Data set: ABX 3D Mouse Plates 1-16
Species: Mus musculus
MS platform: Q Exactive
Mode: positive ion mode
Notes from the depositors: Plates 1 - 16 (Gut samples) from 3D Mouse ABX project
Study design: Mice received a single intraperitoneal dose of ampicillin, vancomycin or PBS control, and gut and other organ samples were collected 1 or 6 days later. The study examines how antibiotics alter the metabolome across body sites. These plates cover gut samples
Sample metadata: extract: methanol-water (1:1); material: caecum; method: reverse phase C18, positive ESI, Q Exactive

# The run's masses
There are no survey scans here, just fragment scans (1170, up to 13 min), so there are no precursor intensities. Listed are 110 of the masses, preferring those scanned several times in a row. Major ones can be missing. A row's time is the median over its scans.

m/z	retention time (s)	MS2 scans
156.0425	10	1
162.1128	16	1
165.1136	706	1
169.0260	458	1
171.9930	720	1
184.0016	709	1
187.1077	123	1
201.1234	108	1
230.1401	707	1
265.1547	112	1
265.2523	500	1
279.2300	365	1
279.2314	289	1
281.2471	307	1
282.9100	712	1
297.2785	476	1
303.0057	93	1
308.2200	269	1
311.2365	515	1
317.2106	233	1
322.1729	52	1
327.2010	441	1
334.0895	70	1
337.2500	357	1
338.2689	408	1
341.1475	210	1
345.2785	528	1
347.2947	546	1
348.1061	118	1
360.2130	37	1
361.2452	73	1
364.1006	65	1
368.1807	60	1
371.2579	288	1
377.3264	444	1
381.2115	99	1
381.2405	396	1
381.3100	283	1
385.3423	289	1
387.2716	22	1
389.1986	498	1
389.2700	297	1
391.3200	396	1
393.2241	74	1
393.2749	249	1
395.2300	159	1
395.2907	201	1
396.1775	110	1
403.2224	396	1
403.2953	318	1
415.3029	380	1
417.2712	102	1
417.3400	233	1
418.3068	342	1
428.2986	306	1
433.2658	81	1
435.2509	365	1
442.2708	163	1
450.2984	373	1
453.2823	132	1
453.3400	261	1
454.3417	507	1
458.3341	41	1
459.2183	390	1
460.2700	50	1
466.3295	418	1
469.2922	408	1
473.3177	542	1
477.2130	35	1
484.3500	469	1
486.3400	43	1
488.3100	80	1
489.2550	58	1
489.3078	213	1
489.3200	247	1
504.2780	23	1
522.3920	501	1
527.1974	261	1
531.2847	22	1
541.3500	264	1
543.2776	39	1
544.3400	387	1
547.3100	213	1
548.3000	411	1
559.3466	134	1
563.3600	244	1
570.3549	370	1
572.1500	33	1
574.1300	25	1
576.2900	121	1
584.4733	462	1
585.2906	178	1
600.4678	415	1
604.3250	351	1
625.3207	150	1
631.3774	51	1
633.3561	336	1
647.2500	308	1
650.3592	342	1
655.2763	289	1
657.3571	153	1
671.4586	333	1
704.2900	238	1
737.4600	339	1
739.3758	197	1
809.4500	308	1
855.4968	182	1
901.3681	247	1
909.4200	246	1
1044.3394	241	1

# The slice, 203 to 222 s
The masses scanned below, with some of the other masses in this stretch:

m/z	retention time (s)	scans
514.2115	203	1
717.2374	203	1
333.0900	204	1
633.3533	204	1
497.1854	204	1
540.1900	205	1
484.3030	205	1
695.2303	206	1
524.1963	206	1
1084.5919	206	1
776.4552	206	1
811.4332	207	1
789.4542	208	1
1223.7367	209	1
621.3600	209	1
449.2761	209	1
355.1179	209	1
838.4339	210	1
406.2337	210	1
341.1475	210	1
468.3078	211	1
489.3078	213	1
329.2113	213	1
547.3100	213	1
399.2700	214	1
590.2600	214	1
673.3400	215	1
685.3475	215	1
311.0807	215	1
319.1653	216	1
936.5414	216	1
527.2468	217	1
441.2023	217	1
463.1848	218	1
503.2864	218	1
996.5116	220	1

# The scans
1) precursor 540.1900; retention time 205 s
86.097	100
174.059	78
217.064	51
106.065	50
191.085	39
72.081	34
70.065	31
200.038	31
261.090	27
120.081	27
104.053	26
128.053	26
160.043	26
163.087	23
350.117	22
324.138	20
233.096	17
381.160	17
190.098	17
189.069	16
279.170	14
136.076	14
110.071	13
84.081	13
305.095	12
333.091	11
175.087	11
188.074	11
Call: Small ions: 136.076 C8H10NO+, 120.081 C8H10N+, 110.071 C5H8N3+, 106.065 C7H8N+, 86.097 C5H12N+, 84.081 C5H10N+, 72.081 C4H10N+, 70.065 C4H8N+. Commonly read as 120.081 (phenylalanine immonium), 86.097 (leucine or isoleucine immonium), 70.065 (proline immonium), though other structures fit.

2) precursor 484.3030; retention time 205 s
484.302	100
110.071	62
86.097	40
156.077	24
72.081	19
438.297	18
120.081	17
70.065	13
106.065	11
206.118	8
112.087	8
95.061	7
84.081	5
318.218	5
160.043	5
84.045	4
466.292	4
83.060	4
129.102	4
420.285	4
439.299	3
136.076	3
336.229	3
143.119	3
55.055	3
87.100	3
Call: Ion formula probably C24H42N3O7+. This scan alone may not settle the call.
Annotated peaks:
  m/z 55.055 C4H7+
  m/z 70.065 C4H8N+
  m/z 72.081 C4H10N+
  m/z 83.060 C4H7N2+
  m/z 84.045 C4H6NO+
  m/z 84.081 C5H10N+
  m/z 86.097 C5H12N+
  m/z 95.061 C5H7N2+
  m/z 106.065 C7H8N+
  m/z 110.071 C5H8N3+
  m/z 112.087 C5H10N3+
  m/z 120.081 C8H10N+
  m/z 136.076 C8H10NO+
  m/z 143.119 C7H15N2O+
  m/z 156.077 C6H10N3O2+
  m/z 206.118 C12H16NO2+
  m/z 318.218 C18H28N3O2+
  m/z 336.229 C18H30N3O3+
  m/z 420.285 C23H38N3O4+ (loss of CH2O2 + H2O)
  m/z 438.297 C23H40N3O5+ (loss of CH2O2)
  m/z 466.292 C24H40N3O6+ (loss of H2O)
  m/z 484.302 C24H42N3O7+ precursor

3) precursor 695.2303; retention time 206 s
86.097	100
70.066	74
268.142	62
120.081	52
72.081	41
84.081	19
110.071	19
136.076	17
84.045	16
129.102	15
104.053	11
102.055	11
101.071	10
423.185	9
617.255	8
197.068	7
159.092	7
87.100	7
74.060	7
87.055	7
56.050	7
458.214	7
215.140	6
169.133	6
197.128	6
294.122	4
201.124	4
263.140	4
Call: Ion C31H40N6NaO7S2+, likely [M+Na]+ of C31H40N6O7S2; structure open. This scan alone may not settle the call.
Ranked candidates for C31H40N6O7S2 [M+Na]+:
  CC1(C)SC(CNC(=O)C(NC(=O)C(NC(=O)C(N)c2ccccc2)C2NC(C(=O)O)C(C)(C)S2)c2ccccc2)NC1C(=O)O, p=0.34
  CN(C(=O)C(NC(=O)C(NC(=O)C(N)c1ccccc1)C1NC(C(=O)O)C(C)(C)S1)c1ccccc1)C1NC(C(=O)O)C(C)(C)S1, p=0.05
  other, p=0.61
Annotated peaks:
  m/z 56.050 C3H6N+
  m/z 70.066 C4H8N+
  m/z 72.081 C4H10N+
  m/z 74.060 C3H8NO+
  m/z 84.045 C4H6NO+
  m/z 84.081 C5H10N+
  m/z 86.097 C5H12N+
  m/z 87.055 C3H7N2O+
  m/z 101.071 C4H9N2O+
  m/z 102.055 C4H8NO2+
  m/z 104.053 C4H10NS+
  m/z 110.071 C5H8N3+
  m/z 120.081 C8H10N+
  m/z 136.076 C8H10NO+
  m/z 159.092 C10H11N2+
  m/z 169.133 C9H17N2O+
  m/z 197.068 C10H10N2NaO+
  m/z 197.128 C10H17N2O2+
  m/z 201.124 C9H17N2O3+
  m/z 215.140 C10H19N2O3+
  m/z 617.255 C30H38N6NaO5S+ (loss of CH2O2S)

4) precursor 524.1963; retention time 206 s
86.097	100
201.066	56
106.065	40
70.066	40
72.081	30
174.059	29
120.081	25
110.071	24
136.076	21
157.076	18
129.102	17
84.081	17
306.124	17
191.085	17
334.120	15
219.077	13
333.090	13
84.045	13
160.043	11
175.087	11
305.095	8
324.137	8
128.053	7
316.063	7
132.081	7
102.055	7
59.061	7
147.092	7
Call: Ion C26H30N5O5S+, likely [M+H]+ of C26H29N5O5S; structure open.
Annotated peaks:
  m/z 59.061 C2H7N2+
  m/z 70.066 C4H8N+
  m/z 72.081 C4H10N+
  m/z 84.045 C4H6NO+
  m/z 84.081 C5H10N+
  m/z 86.097 C5H12N+
  m/z 102.055 C4H8NO2+
  m/z 106.065 C7H8N+
  m/z 110.071 C5H8N3+
  m/z 120.081 C8H10N+
  m/z 128.053 C6H10NS+
  m/z 132.081 C9H10N+
  m/z 136.076 C8H10NO+
  m/z 147.092 C9H11N2+
  m/z 157.076 C10H9N2+
  m/z 160.043 C6H10NO2S+
  m/z 174.059 C7H12NO2S+
  m/z 175.087 C10H11N2O+
  m/z 219.077 C11H11N2O3+
  m/z 316.063 C16H14NO4S+

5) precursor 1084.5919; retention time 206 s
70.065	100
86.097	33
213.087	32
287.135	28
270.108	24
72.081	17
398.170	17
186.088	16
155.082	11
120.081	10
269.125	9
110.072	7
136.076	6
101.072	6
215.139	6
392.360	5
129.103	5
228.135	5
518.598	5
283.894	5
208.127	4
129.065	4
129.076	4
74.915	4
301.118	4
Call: Small ions: 155.082 C7H11N2O2+, 136.076 C8H10NO+, 120.081 C8H10N+, 110.072 C5H8N3+, 101.072 C4H9N2O+, 86.097 C5H12N+, 72.081 C4H10N+, 70.065 C4H8N+. Commonly read as 86.097 (leucine or isoleucine immonium), 70.065 (proline immonium), though other structures fit.

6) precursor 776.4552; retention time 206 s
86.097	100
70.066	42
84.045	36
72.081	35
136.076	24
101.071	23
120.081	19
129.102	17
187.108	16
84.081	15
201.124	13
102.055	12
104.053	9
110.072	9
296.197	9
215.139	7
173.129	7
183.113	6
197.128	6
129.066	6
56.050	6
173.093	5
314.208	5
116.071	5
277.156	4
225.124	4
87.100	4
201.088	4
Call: Small ions: 136.076 C8H10NO+, 129.066 C5H9N2O2+, 120.081 C8H10N+, 110.072 C5H8N3+, 102.055 C4H8NO2+, 101.071 C4H9N2O+, 86.097 C5H12N+, 84.081 C5H10N+, 84.045 C4H6NO+, 72.081 C4H10N+, 70.066 C4H8N+, 56.050 C3H6N+. Commonly read as 136.076 (tyrosine immonium), 120.081 (phenylalanine immonium), 86.097 (leucine or isoleucine immonium), though other structures fit.

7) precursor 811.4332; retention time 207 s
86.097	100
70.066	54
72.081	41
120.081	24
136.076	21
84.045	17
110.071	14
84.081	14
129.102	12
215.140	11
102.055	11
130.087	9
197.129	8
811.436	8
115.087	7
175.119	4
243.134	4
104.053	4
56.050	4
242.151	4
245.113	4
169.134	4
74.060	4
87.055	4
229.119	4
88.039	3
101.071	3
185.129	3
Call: Ion C38H60N8NaO10+, likely [M+Na]+ of C38H60N8O10; structure open. Likely class: Polypeptides. Another ion of the same compound would help confirm this.
Annotated peaks:
  m/z 70.066 C4H8N+
  m/z 72.081 C4H10N+
  m/z 84.045 C4H6NO+
  m/z 84.081 C5H10N+
  m/z 86.097 C5H12N+
  m/z 102.055 C4H8NO2+
  m/z 110.071 C5H8N3+
  m/z 115.087 C5H11N2O+
  m/z 120.081 C8H10N+
  m/z 130.087 C6H12NO2+
  m/z 136.076 C8H10NO+
  m/z 175.119 C6H15N4O2+
  m/z 197.129 C10H17N2O2+
  m/z 811.436 C38H60N8NaO10+ precursor

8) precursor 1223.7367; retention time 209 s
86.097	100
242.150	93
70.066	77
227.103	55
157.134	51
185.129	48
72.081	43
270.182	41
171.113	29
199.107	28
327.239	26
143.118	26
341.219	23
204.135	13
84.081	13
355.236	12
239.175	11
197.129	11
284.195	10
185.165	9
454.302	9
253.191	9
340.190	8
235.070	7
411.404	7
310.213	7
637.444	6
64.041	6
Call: Ion C56H99N14O16+, likely [2M+H]+ of C28H49N7O8; structure open. Another ion of the same compound would help confirm this.
Annotated peaks:
  m/z 70.066 C4H8N+
  m/z 72.081 C4H10N+
  m/z 84.081 C5H10N+
  m/z 86.097 C5H12N+
  m/z 143.118 C7H15N2O+
  m/z 157.134 C8H17N2O+
  m/z 171.113 C8H15N2O2+
  m/z 185.129 C9H17N2O2+
  m/z 185.165 C10H21N2O+
  m/z 197.129 C10H17N2O2+
  m/z 199.107 C9H15N2O3+
  m/z 204.135 C8H18N3O3+
  m/z 227.103 C10H15N2O4+
  m/z 239.175 C13H23N2O2+
  m/z 242.150 C11H20N3O3+
  m/z 253.191 C14H25N2O2+
  m/z 270.182 C13H24N3O3+
  m/z 284.195 C10H22N9O+
  m/z 310.213 C16H28N3O3+
  m/z 327.239 C16H31N4O3+

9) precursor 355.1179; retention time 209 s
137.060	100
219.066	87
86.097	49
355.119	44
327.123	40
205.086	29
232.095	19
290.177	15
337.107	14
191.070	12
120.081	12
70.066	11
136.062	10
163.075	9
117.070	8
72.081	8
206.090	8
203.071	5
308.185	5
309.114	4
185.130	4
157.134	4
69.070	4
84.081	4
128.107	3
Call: Mass differences fit H2O to 337.107, CO to 327.123. Small ions: 120.081 C8H10N+, 117.070 C9H9+, 86.097 C5H12N+, 72.081 C4H10N+, 70.066 C4H8N+. Commonly read as 86.097 (leucine or isoleucine immonium), though other structures fit.

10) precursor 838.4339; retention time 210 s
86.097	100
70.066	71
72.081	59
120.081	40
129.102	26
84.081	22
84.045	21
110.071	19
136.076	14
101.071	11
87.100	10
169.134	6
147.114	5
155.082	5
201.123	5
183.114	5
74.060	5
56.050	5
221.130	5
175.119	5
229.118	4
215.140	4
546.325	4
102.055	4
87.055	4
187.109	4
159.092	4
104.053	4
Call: Ion formula probably C40H61N7NaO11+. Another ion of the same compound would help confirm this.
Annotated peaks:
  m/z 56.050 C3H6N+
  m/z 70.066 C4H8N+
  m/z 72.081 C4H10N+
  m/z 74.060 C3H8NO+
  m/z 84.045 C4H6NO+
  m/z 84.081 C5H10N+
  m/z 86.097 C5H12N+
  m/z 87.055 C3H7N2O+
  m/z 101.071 C4H9N2O+
  m/z 102.055 C4H8NO2+
  m/z 110.071 C5H8N3+
  m/z 120.081 C8H10N+
  m/z 136.076 C8H10NO+
  m/z 147.114 C6H15N2O2+
  m/z 155.082 C7H11N2O2+
  m/z 169.134 C9H17N2O+
  m/z 175.119 C6H15N4O2+
  m/z 201.123 C9H17N2O3+

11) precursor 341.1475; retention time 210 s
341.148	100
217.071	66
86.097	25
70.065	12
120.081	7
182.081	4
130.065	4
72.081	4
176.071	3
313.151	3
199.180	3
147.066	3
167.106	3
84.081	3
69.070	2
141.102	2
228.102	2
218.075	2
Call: Ion formula probably C17H22N2NaO4+. This scan alone may not settle the call.
Annotated peaks:
  m/z 70.065 C4H8N+
  m/z 72.081 C4H10N+
  m/z 84.081 C5H10N+
  m/z 86.097 C5H12N+
  m/z 120.081 C8H10N+
  m/z 130.065 C9H8N+
  m/z 147.066 C6H11O4+
  m/z 167.106 C10H15O2+
  m/z 176.071 C10H10NO2+
  m/z 182.081 C9H12NO3+
  m/z 217.071 C10H12NNaO3+•
  m/z 313.151 C16H22N2NaO3+ (loss of CO)
  m/z 341.148 C17H22N2NaO4+ precursor

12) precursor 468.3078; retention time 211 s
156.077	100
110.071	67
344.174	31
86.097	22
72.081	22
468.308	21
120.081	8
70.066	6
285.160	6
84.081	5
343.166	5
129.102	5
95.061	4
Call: Ion formula probably C24H42N3O6+. This scan alone may not settle the call.
Annotated peaks:
  m/z 70.066 C4H8N+
  m/z 72.081 C4H10N+
  m/z 84.081 C5H10N+
  m/z 86.097 C5H12N+
  m/z 110.071 C5H8N3+
  m/z 120.081 C8H10N+
  m/z 156.077 C6H10N3O2+
  m/z 468.308 C24H42N3O6+ precursor

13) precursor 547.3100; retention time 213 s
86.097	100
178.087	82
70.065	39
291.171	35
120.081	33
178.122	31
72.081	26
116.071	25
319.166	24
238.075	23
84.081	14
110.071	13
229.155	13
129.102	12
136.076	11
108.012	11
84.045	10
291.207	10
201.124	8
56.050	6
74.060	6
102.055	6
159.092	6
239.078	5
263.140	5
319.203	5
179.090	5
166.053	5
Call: Ion C28H43N4O7+, likely [M+H]+ of C28H42N4O7; structure open. This scan alone may not settle the call.
Annotated peaks:
  m/z 56.050 C3H6N+
  m/z 70.065 C4H8N+
  m/z 72.081 C4H10N+
  m/z 74.060 C3H8NO+
  m/z 84.045 C4H6NO+
  m/z 84.081 C5H10N+
  m/z 86.097 C5H12N+
  m/z 102.055 C4H8NO2+
  m/z 110.071 C5H8N3+
  m/z 116.071 C5H10NO2+
  m/z 120.081 C8H10N+
  m/z 136.076 C8H10NO+
  m/z 159.092 C10H11N2+
  m/z 178.087 C10H12NO2+
  m/z 178.122 C11H16NO+
  m/z 201.124 C9H17N2O3+
  m/z 229.155 C11H21N2O3+
  m/z 238.075 C14H10N2O2+•
  m/z 263.140 C14H19N2O3+
  m/z 291.171 C16H23N2O3+
  m/z 291.207 C17H27N2O2+
  m/z 319.166 C17H23N2O4+
  m/z 319.203 C18H27N2O3+

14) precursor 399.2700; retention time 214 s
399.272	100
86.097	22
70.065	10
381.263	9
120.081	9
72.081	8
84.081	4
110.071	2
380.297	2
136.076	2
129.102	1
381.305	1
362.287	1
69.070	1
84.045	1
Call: Small ions: 136.076 C8H10NO+, 120.081 C8H10N+, 110.071 C5H8N3+, 86.097 C5H12N+, 84.081 C5H10N+, 72.081 C4H10N+, 70.065 C4H8N+, 69.070 C5H9+. Commonly read as 120.081 (phenylalanine immonium), 86.097 (leucine or isoleucine immonium), 84.081 (lysine or pipecolate immonium), though other structures fit. Ranked ion formulas (unconfirmed): C18H35N6O4+ 0.39.

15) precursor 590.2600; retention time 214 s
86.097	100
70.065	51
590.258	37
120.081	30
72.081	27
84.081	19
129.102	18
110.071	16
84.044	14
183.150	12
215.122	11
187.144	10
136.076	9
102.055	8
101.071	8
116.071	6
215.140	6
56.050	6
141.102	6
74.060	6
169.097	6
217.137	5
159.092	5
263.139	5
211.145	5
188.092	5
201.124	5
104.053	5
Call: Small ions: 159.092 C10H11N2+, 141.102 C7H13N2O+, 136.076 C8H10NO+, 120.081 C8H10N+, 116.071 C5H10NO2+, 110.071 C5H8N3+, 102.055 C4H8NO2+, 101.071 C4H9N2O+, 86.097 C5H12N+, 84.081 C5H10N+, 84.044 C4H6NO+, 74.060 C3H8NO+, 72.081 C4H10N+, 70.065 C4H8N+, 56.050 C3H6N+. Commonly read as 120.081 (phenylalanine immonium), 110.071 (histidine immonium), 86.097 (leucine or isoleucine immonium), though other structures fit.

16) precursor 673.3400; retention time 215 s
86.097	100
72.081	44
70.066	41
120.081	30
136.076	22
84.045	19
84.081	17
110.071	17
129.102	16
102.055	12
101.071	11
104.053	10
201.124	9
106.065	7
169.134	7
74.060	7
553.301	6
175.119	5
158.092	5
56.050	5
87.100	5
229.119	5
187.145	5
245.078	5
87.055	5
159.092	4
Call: Small ions: 136.076 C8H10NO+, 120.081 C8H10N+, 110.071 C5H8N3+, 106.065 C7H8N+, 102.055 C4H8NO2+, 101.071 C4H9N2O+, 86.097 C5H12N+, 84.081 C5H10N+, 84.045 C4H6NO+, 74.060 C3H8NO+, 72.081 C4H10N+, 70.066 C4H8N+. Commonly read as 136.076 (tyrosine immonium), 120.081 (phenylalanine immonium), 110.071 (histidine immonium), though other structures fit.

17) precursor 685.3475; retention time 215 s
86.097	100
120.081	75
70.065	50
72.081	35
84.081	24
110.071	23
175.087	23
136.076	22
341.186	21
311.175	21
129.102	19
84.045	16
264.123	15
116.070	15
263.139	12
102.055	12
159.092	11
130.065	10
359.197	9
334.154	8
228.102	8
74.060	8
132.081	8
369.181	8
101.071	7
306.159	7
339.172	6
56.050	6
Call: Small ions: 159.092 C10H11N2+, 136.076 C8H10NO+, 132.081 C9H10N+, 130.065 C9H8N+, 120.081 C8H10N+, 116.070 C5H10NO2+, 110.071 C5H8N3+, 102.055 C4H8NO2+, 101.071 C4H9N2O+, 86.097 C5H12N+, 84.081 C5H10N+, 84.045 C4H6NO+, 74.060 C3H8NO+, 72.081 C4H10N+, 70.065 C4H8N+, 56.050 C3H6N+. Commonly read as 136.076 (tyrosine immonium), 120.081 (phenylalanine immonium), 110.071 (histidine immonium), though other structures fit.

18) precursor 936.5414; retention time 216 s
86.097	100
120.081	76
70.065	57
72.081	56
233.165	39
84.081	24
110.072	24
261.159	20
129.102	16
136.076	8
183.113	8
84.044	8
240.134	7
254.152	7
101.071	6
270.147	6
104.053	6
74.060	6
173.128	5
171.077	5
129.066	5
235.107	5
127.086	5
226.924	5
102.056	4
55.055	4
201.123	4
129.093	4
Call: Ion formula probably C44H74N9O13+. Another ion of the same compound would help confirm this.
Annotated peaks:
  m/z 55.055 C4H7+
  m/z 70.065 C4H8N+
  m/z 72.081 C4H10N+
  m/z 74.060 C3H8NO+
  m/z 84.044 C4H6NO+
  m/z 84.081 C5H10N+
  m/z 86.097 C5H12N+
  m/z 101.071 C4H9N2O+
  m/z 102.056 C4H8NO2+
  m/z 110.072 C5H8N3+
  m/z 120.081 C8H10N+
  m/z 127.086 C6H11N2O+
  m/z 129.066 C5H9N2O2+
  m/z 136.076 C8H10NO+
  m/z 171.077 C7H11N2O3+
  m/z 173.128 C8H17N2O2+
  m/z 183.113 C9H15N2O2+
  m/z 201.123 C9H17N2O3+
  m/z 233.165 C14H21N2O+
  m/z 240.134 C11H18N3O3+
  m/z 270.147 C13H16N7+

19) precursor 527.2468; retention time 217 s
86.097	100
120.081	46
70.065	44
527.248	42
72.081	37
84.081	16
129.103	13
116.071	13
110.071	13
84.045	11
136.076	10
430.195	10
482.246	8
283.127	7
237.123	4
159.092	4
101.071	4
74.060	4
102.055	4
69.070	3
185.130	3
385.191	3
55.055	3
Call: Ion C25H36N4NaO7+, likely [M+Na]+ of C25H36N4O7; structure open. Another ion of the same compound would help confirm this.
Annotated peaks:
  m/z 70.065 C4H8N+
  m/z 72.081 C4H10N+
  m/z 84.045 C4H6NO+
  m/z 84.081 C5H10N+
  m/z 86.097 C5H12N+
  m/z 110.071 C5H8N3+
  m/z 116.071 C5H10NO2+
  m/z 120.081 C8H10N+
  m/z 136.076 C8H10NO+
  m/z 283.127 C11H20N2NaO5+
  m/z 430.195 C20H29N3NaO6+ (loss of C5H7NO)
  m/z 527.248 C25H36N4NaO7+ precursor

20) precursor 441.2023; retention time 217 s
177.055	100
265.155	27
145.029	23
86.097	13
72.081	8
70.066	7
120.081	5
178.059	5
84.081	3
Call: Tentative: Diferuloyl putrescine (C24H28N2O6, [M+H]+), COc1cc(C=CC(=O)NCCCCNC(=O)C=Cc2ccc(O)c(OC)c2)ccc1O, or a close isomer. Class: Benzenoids / Phenols.
Annotated peaks:
  m/z 145.029 C9H5O2+
  m/z 177.055 C10H9O3+
  m/z 265.155 C14H21N2O3+

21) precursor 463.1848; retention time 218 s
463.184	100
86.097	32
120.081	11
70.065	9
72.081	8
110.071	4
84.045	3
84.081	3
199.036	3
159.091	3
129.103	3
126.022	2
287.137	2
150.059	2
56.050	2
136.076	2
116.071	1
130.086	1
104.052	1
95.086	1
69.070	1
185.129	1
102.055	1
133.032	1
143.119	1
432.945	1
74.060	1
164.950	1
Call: Appears at about the same time as scan 20, and the two masses fit one molecule, C24H28N2O6, as [M+H]+ there and [M+Na]+ here. Tentatively Diferuloyl putrescine, COc1cc(C=CC(=O)NCCCCNC(=O)C=Cc2ccc(O)c(OC)c2)ccc1O (C24H28N2O6, [M+Na]+). Likely class: Cinnamic acids and derivatives.
Ranked candidates for C24H28N2O6 [M+Na]+:
  Diferuloyl putrescine, COc1cc(C=CC(=O)NCCCCNC(=O)C=Cc2ccc(O)c(OC)c2)ccc1O, p=0.65
  COc1ccc(C=CC(=O)NCCCCNC(=O)C=Cc2ccc(OC)c(O)c2)cc1O, p=0.05
  other, p=0.30
Annotated peaks:
  m/z 56.050 C3H6N+
  m/z 70.065 C4H8N+
  m/z 72.081 C4H10N+
  m/z 84.045 C4H6NO+
  m/z 84.081 C5H10N+
  m/z 86.097 C5H12N+
  m/z 116.071 C5H10NO2+
  m/z 120.081 C8H10N+
  m/z 130.086 C6H12NO2+
  m/z 136.076 C8H10NO+
  m/z 159.091 C10H11N2+
  m/z 199.036 C10H8NaO3+
  m/z 287.137 C14H20N2NaO3+
  m/z 463.184 C24H28N2NaO6+ precursor

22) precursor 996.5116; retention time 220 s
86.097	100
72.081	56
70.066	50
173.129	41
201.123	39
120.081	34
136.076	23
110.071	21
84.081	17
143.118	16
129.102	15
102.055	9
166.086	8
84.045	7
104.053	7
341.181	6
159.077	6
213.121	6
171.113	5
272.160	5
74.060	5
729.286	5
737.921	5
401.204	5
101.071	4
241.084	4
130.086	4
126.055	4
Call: Small ions: 143.118 C7H15N2O+, 136.076 C8H10NO+, 120.081 C8H10N+, 110.071 C5H8N3+, 102.055 C4H8NO2+, 86.097 C5H12N+, 84.081 C5H10N+, 84.045 C4H6NO+, 72.081 C4H10N+, 70.066 C4H8N+. Commonly read as 136.076 (tyrosine immonium), 120.081 (phenylalanine immonium), 110.071 (histidine immonium), though other structures fit.

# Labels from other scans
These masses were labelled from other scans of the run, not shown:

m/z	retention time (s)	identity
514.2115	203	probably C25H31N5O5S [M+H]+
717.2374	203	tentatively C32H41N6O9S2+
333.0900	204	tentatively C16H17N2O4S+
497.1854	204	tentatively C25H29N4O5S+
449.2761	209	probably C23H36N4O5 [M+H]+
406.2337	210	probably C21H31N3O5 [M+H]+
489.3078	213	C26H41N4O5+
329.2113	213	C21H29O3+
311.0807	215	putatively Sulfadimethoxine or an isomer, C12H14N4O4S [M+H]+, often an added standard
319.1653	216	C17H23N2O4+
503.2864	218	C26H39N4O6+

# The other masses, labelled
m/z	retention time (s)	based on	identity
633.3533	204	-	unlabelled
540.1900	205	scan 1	unlabelled
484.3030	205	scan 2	tentatively C24H42N3O7+
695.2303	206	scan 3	probably C31H40N6O7S2 [M+Na]+
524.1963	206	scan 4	probably C26H29N5O5S [M+H]+
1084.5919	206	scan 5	unlabelled
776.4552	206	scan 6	unlabelled
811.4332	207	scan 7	probably C38H60N8O10 [M+Na]+
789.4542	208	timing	probably [M+H]+ of the molecule that gives 811.4332 (C38H60N8O10)
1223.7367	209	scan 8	probably C28H49N7O8 [2M+H]+
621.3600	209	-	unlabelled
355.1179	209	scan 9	unlabelled
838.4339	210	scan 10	tentatively C40H61N7NaO11+
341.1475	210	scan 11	tentatively C17H22N2NaO4+
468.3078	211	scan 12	tentatively C24H42N3O6+
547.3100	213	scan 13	probably C28H42N4O7 [M+H]+
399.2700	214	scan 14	unlabelled
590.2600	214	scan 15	unlabelled
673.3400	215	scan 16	unlabelled
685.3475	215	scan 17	unlabelled
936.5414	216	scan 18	tentatively C44H74N9O13+
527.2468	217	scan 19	probably C25H36N4O7 [M+Na]+
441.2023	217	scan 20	tentatively Diferuloyl putrescine or an isomer, C24H28N2O6 [M+H]+
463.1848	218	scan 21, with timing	probably [M+Na]+ of the molecule that gives 441.2023 (tentatively Diferuloyl putrescine or an isomer)
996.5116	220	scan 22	unlabelled

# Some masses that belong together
- At 207 s, 2 masses probably come from one molecule, C38H60N8O10: 811.4332 [M+Na]+ and 789.4542 [M+H]+.
- At 217 s, 2 masses probably come from one molecule, tentatively Diferuloyl putrescine or an isomer (C24H28N2O6): 441.2023 [M+H]+ and 463.1848 [M+Na]+.